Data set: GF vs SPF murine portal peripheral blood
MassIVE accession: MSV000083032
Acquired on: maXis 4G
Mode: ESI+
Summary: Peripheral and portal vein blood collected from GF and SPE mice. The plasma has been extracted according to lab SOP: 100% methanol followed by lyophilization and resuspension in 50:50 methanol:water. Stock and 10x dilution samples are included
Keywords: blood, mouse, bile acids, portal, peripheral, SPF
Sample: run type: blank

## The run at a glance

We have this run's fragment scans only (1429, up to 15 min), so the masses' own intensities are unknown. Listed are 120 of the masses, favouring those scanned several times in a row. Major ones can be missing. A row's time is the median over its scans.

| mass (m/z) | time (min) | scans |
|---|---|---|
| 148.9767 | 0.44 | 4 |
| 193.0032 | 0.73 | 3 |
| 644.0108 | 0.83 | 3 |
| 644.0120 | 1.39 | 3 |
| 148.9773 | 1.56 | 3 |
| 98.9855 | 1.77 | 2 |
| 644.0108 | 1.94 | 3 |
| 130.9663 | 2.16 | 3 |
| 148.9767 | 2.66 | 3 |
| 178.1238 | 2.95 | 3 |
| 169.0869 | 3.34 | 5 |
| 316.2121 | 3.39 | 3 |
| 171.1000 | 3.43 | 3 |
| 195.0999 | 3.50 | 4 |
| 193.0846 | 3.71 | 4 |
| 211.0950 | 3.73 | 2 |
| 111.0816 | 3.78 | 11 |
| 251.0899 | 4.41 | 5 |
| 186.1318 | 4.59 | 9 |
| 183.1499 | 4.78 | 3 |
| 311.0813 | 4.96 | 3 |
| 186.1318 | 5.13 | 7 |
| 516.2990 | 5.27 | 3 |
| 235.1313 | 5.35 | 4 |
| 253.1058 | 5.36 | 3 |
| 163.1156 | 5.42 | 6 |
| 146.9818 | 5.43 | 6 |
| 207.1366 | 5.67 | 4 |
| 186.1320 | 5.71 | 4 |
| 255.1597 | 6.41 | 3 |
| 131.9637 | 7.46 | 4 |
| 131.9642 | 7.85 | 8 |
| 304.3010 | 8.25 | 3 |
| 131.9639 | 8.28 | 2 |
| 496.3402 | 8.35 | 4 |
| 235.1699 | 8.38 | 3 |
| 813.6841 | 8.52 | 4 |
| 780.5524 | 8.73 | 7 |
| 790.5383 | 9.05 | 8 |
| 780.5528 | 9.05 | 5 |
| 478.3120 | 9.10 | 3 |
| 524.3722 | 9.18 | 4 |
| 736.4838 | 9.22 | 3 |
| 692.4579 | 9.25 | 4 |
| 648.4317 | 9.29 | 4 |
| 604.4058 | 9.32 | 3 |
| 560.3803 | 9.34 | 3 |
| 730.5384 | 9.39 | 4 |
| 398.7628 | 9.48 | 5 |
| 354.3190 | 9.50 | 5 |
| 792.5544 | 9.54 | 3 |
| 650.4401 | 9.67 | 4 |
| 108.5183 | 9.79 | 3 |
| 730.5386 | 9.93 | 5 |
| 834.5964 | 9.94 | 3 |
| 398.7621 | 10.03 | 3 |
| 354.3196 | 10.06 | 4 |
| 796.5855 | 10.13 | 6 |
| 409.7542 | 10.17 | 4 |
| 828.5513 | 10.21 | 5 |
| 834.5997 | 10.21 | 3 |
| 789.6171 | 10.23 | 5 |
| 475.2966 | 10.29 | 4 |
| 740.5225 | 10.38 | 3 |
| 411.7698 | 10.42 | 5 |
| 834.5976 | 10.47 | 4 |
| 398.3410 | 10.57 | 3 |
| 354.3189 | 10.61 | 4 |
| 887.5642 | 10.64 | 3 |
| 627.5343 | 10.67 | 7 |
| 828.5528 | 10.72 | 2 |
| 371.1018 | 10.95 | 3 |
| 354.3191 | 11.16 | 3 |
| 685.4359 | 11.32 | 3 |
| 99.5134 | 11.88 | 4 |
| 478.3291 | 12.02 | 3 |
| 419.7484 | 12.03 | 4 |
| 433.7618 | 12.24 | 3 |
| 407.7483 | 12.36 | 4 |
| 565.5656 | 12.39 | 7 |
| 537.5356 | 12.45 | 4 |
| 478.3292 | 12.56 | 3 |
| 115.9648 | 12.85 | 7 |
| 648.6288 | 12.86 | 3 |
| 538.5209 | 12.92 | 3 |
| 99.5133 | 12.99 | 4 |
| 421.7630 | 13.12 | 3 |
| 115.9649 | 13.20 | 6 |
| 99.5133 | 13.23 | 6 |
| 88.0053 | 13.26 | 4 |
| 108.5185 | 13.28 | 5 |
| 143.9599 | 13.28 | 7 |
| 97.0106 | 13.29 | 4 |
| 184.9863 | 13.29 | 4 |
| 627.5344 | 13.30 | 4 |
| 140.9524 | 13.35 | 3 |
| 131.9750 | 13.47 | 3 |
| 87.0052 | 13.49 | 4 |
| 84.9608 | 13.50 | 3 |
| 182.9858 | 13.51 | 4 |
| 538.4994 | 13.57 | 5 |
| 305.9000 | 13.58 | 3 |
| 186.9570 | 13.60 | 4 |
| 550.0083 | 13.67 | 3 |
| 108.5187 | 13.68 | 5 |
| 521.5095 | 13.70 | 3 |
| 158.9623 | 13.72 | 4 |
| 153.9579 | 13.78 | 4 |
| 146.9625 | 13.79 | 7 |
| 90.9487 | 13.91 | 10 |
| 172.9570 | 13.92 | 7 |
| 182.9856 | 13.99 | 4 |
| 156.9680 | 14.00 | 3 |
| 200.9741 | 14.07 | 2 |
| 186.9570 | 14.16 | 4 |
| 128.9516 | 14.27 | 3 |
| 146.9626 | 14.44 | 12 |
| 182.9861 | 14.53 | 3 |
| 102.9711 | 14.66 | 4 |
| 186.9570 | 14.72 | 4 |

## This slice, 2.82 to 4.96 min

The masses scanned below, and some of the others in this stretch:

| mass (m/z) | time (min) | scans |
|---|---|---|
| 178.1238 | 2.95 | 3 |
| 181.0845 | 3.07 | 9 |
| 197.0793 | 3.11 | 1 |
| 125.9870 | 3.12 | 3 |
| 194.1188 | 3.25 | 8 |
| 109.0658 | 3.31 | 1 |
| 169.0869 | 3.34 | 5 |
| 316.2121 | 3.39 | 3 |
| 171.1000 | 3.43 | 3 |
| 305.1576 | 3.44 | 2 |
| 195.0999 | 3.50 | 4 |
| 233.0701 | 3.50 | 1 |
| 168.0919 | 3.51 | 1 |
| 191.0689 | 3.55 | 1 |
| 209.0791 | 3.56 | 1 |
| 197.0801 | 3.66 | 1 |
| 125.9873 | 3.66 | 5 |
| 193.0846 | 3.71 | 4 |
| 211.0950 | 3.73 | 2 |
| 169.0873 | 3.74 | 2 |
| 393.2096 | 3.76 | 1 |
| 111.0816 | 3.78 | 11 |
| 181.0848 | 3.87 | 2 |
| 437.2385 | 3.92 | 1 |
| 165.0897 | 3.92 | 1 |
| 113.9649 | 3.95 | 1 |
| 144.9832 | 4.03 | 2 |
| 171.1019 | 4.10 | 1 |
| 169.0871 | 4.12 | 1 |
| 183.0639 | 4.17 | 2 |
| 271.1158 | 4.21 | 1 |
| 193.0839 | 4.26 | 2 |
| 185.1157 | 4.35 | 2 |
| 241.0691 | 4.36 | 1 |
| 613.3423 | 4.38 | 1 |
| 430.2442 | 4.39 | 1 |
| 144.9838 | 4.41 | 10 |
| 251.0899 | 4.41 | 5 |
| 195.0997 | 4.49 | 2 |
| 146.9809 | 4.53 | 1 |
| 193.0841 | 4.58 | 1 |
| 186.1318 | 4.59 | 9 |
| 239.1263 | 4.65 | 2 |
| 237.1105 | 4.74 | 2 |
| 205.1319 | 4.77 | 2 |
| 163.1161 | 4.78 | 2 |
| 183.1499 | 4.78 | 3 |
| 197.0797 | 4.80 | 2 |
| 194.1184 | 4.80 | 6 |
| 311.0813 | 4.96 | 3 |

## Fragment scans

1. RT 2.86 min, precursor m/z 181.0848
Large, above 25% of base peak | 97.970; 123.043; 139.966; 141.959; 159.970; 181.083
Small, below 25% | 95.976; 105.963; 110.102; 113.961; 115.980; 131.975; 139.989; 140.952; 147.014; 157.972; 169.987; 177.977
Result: Likely inorganic or metal-containing ion.

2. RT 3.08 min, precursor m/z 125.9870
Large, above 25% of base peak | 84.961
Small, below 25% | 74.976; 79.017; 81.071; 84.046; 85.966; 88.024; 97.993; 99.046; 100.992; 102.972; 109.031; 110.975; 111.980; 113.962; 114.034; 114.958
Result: Likely inorganic or metal-containing ion. A better scan would help confirm this.

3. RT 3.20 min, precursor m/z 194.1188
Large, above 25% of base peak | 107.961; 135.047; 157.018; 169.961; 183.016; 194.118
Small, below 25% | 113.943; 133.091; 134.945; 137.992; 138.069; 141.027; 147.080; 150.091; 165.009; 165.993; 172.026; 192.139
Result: Best ion formula, uncertain: C11H16NO2+. A better scan would help confirm this. Much of the strong signal is not assigned to this ion.

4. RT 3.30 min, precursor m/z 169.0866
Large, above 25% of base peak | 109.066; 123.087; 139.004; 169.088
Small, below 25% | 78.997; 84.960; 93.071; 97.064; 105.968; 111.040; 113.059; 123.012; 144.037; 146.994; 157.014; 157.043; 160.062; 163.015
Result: Composition C9H13O3+; not identified further. A better scan would help confirm this. Much of the strong signal is not assigned to this ion.

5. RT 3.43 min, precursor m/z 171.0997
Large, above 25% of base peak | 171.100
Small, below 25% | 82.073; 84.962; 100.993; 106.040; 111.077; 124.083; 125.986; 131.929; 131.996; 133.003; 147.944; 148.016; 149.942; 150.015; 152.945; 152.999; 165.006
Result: Best ion formula, uncertain: C7H16NaO3+. Another ion of the same compound would help confirm this.

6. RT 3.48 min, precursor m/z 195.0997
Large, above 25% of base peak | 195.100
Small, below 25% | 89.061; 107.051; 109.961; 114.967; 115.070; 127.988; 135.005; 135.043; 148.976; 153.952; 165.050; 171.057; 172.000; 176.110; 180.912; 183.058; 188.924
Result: No confident formula. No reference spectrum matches.

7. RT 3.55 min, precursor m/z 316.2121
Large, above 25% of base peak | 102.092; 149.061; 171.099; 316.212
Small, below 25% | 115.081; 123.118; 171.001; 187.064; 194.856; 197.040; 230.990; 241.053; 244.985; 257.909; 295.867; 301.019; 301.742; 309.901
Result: Best ion formula, uncertain: C16H30NO5+.

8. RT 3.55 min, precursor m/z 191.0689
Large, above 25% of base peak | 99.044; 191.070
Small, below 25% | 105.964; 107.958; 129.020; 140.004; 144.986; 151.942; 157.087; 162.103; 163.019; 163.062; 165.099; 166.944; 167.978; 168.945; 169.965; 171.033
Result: Likely inorganic or metal-containing ion. A better scan would help confirm this.

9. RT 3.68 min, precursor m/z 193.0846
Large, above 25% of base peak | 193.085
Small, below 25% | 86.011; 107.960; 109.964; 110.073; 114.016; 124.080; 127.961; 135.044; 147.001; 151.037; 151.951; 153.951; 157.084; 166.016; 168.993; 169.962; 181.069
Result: Likely inorganic or metal-containing ion. A better scan would help confirm this.

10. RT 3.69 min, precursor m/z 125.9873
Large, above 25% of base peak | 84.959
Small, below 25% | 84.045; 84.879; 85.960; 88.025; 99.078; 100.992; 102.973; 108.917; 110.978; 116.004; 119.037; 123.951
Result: Likely inorganic or metal-containing ion.

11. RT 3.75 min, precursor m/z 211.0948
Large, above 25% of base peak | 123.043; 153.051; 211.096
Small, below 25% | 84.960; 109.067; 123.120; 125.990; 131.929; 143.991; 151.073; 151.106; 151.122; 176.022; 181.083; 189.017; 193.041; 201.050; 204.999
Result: Best ion formula, uncertain: C9H16NaO4+. A better scan would help confirm this.

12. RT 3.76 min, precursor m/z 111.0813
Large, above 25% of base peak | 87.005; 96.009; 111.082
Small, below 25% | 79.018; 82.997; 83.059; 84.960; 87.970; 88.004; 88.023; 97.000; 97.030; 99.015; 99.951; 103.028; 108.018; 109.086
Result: No confident formula. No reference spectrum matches.

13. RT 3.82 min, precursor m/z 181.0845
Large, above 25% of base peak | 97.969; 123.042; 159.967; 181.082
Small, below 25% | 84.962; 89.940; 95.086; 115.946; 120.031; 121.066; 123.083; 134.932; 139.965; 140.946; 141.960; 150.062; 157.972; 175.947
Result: Likely inorganic or metal-containing ion. A better scan would help confirm this.

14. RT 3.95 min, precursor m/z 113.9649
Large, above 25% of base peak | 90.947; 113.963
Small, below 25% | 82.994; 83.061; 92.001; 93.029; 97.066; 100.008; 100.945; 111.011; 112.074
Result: No confident formula. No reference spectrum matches.

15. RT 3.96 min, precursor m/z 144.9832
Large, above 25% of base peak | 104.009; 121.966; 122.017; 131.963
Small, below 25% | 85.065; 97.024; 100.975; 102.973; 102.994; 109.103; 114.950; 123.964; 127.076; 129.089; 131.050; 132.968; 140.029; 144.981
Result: Likely inorganic or metal-containing ion. A better scan would help confirm this.

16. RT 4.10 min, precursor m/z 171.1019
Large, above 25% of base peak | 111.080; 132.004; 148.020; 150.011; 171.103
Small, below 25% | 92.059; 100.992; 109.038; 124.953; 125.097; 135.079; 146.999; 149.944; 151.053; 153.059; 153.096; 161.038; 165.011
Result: Best ion formula, uncertain: C9H15O3+. Much of the strong signal is not assigned to this ion.

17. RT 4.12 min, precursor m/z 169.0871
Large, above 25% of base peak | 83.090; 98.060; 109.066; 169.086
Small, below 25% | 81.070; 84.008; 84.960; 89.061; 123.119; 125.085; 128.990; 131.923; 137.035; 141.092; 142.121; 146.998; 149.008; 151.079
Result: Mass differences fit CO to 141.092, C2H4O2 to 109.066. No confident formula. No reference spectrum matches.

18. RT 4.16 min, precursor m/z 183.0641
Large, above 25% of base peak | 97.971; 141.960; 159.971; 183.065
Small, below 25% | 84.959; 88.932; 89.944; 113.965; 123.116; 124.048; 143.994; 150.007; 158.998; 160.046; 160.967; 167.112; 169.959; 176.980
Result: Likely inorganic or metal-containing ion. A better scan would help confirm this.

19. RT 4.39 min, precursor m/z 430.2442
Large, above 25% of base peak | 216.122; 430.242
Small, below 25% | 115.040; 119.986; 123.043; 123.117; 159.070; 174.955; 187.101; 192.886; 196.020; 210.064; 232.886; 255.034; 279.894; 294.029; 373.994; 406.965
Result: No confident formula. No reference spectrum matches.

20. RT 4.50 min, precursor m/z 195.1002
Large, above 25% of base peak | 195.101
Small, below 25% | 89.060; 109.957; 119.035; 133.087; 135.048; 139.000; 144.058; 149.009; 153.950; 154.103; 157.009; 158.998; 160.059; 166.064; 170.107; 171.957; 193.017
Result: Best ion formula, uncertain: C9H16NaO3+. A better scan would help confirm this.

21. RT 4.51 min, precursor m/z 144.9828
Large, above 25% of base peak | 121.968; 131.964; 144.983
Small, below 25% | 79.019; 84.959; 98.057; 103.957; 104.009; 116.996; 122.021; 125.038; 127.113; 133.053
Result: Reads as chromium adduct ion (CrC2H7NO3+).

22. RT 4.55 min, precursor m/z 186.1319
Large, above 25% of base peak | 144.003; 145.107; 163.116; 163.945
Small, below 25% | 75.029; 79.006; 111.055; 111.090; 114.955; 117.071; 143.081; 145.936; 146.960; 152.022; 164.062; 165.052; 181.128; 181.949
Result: No confident formula. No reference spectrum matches.

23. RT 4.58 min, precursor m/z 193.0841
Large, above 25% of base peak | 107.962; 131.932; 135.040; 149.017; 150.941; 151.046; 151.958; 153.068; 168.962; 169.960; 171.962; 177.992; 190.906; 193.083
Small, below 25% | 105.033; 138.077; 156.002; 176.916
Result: Likely inorganic or metal-containing ion. A better scan would help confirm this.

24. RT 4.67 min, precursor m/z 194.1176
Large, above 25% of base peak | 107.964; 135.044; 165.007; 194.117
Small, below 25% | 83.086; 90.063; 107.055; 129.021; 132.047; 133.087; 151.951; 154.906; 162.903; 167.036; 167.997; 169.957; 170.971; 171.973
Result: Mass differences fit C3H9N to 135.044. No confident formula. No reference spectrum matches.

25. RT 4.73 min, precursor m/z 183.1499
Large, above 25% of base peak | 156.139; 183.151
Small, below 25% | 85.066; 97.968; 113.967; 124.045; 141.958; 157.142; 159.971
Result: C10H19N2O+; most likely C10H18N2O as [M+H]+. No structure assigned. A better scan would help confirm this.
Peaks: m/z 85.066 C5H9O+ | m/z 156.139 C9H18NO+ | m/z 183.151 C10H19N2O+ (precursor)

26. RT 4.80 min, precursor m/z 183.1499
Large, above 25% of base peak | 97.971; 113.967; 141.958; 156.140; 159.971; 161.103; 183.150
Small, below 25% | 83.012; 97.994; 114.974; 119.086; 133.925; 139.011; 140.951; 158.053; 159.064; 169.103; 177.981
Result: Composition C10H19N2O+; not identified further. A better scan would help confirm this. Much of the strong signal is not assigned to this ion.

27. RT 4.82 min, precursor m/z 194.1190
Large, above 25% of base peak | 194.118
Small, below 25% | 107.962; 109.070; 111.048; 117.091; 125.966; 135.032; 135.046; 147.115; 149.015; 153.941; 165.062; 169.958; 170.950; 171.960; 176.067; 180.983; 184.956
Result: Likely inorganic or metal-containing ion. A better scan would help confirm this.

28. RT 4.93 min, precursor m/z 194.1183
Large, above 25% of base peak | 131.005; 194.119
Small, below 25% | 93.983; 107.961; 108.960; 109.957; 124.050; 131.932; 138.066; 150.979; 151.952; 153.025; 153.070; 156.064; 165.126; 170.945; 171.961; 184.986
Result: Best ion formula, uncertain: C11H16NO2+. A better scan would help confirm this. Much of the strong signal is not assigned to this ion.

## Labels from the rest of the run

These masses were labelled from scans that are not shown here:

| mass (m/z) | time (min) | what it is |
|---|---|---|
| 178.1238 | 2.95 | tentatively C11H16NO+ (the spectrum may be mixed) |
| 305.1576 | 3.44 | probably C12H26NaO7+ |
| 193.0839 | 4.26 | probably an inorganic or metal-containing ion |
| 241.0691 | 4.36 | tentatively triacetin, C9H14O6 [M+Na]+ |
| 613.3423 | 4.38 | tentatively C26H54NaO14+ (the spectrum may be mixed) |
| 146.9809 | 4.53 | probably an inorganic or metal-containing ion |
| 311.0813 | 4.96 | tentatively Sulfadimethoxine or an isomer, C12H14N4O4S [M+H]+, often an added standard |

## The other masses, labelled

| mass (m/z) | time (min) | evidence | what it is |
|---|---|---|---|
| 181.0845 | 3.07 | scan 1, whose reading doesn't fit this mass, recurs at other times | unlabelled (perhaps background, or a peak's tail) |
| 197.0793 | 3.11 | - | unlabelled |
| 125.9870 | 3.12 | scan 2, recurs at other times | probably an inorganic or metal-containing ion (perhaps background, or a peak's tail) |
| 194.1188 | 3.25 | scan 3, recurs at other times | tentatively C11H16NO2+ (the spectrum may be mixed) (perhaps background, or a peak's tail) |
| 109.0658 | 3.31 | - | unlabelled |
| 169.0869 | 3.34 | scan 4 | probably C9H13O3+ (the spectrum may be mixed) |
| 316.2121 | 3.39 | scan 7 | tentatively C16H30NO5+ |
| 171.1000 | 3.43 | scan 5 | tentatively C7H16NaO3+ |
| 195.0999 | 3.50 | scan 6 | unlabelled |
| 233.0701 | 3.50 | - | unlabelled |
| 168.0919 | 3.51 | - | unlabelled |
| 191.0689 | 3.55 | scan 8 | probably an inorganic or metal-containing ion |
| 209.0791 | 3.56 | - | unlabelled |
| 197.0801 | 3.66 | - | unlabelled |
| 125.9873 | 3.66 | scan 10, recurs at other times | probably an inorganic or metal-containing ion (perhaps background, or a peak's tail) |
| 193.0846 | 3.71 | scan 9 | probably an inorganic or metal-containing ion |
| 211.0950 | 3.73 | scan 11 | tentatively C9H16NaO4+ |
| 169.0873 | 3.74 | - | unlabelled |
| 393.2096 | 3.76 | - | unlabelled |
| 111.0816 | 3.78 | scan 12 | unlabelled |
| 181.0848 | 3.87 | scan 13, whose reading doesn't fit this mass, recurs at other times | unlabelled (perhaps background, or a peak's tail) |
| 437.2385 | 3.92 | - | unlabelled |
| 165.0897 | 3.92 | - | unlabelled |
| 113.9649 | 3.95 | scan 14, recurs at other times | unlabelled (perhaps background, or a peak's tail) |
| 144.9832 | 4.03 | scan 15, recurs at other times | probably an inorganic or metal-containing ion (perhaps background, or a peak's tail) |
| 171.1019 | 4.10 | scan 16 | tentatively C9H15O3+ (the spectrum may be mixed) |
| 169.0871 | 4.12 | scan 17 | unlabelled |
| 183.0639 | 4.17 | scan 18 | probably an inorganic or metal-containing ion |
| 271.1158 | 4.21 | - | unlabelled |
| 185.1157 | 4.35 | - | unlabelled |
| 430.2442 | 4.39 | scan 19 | unlabelled |
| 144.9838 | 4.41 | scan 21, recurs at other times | probably a chromium adduct ion (perhaps background, or a peak's tail) |
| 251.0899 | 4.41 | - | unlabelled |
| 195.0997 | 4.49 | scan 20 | tentatively C9H16NaO3+ |
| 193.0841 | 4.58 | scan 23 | probably an inorganic or metal-containing ion |
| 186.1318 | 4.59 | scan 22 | unlabelled |
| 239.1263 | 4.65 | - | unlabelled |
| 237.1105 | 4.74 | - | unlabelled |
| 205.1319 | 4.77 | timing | probably [M+Na]+ of the molecule that gives 183.1499 (C10H18N2O) |
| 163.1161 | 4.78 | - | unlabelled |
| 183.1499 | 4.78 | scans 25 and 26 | probably C10H18N2O [M+H]+ |
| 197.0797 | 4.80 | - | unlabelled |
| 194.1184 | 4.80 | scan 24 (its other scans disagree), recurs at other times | unlabelled (perhaps background, or a peak's tail) |

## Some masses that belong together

- At 4.78 min, 2 masses probably come from one molecule, C10H18N2O: 183.1499 [M+H]+ and 205.1319 [M+Na]+.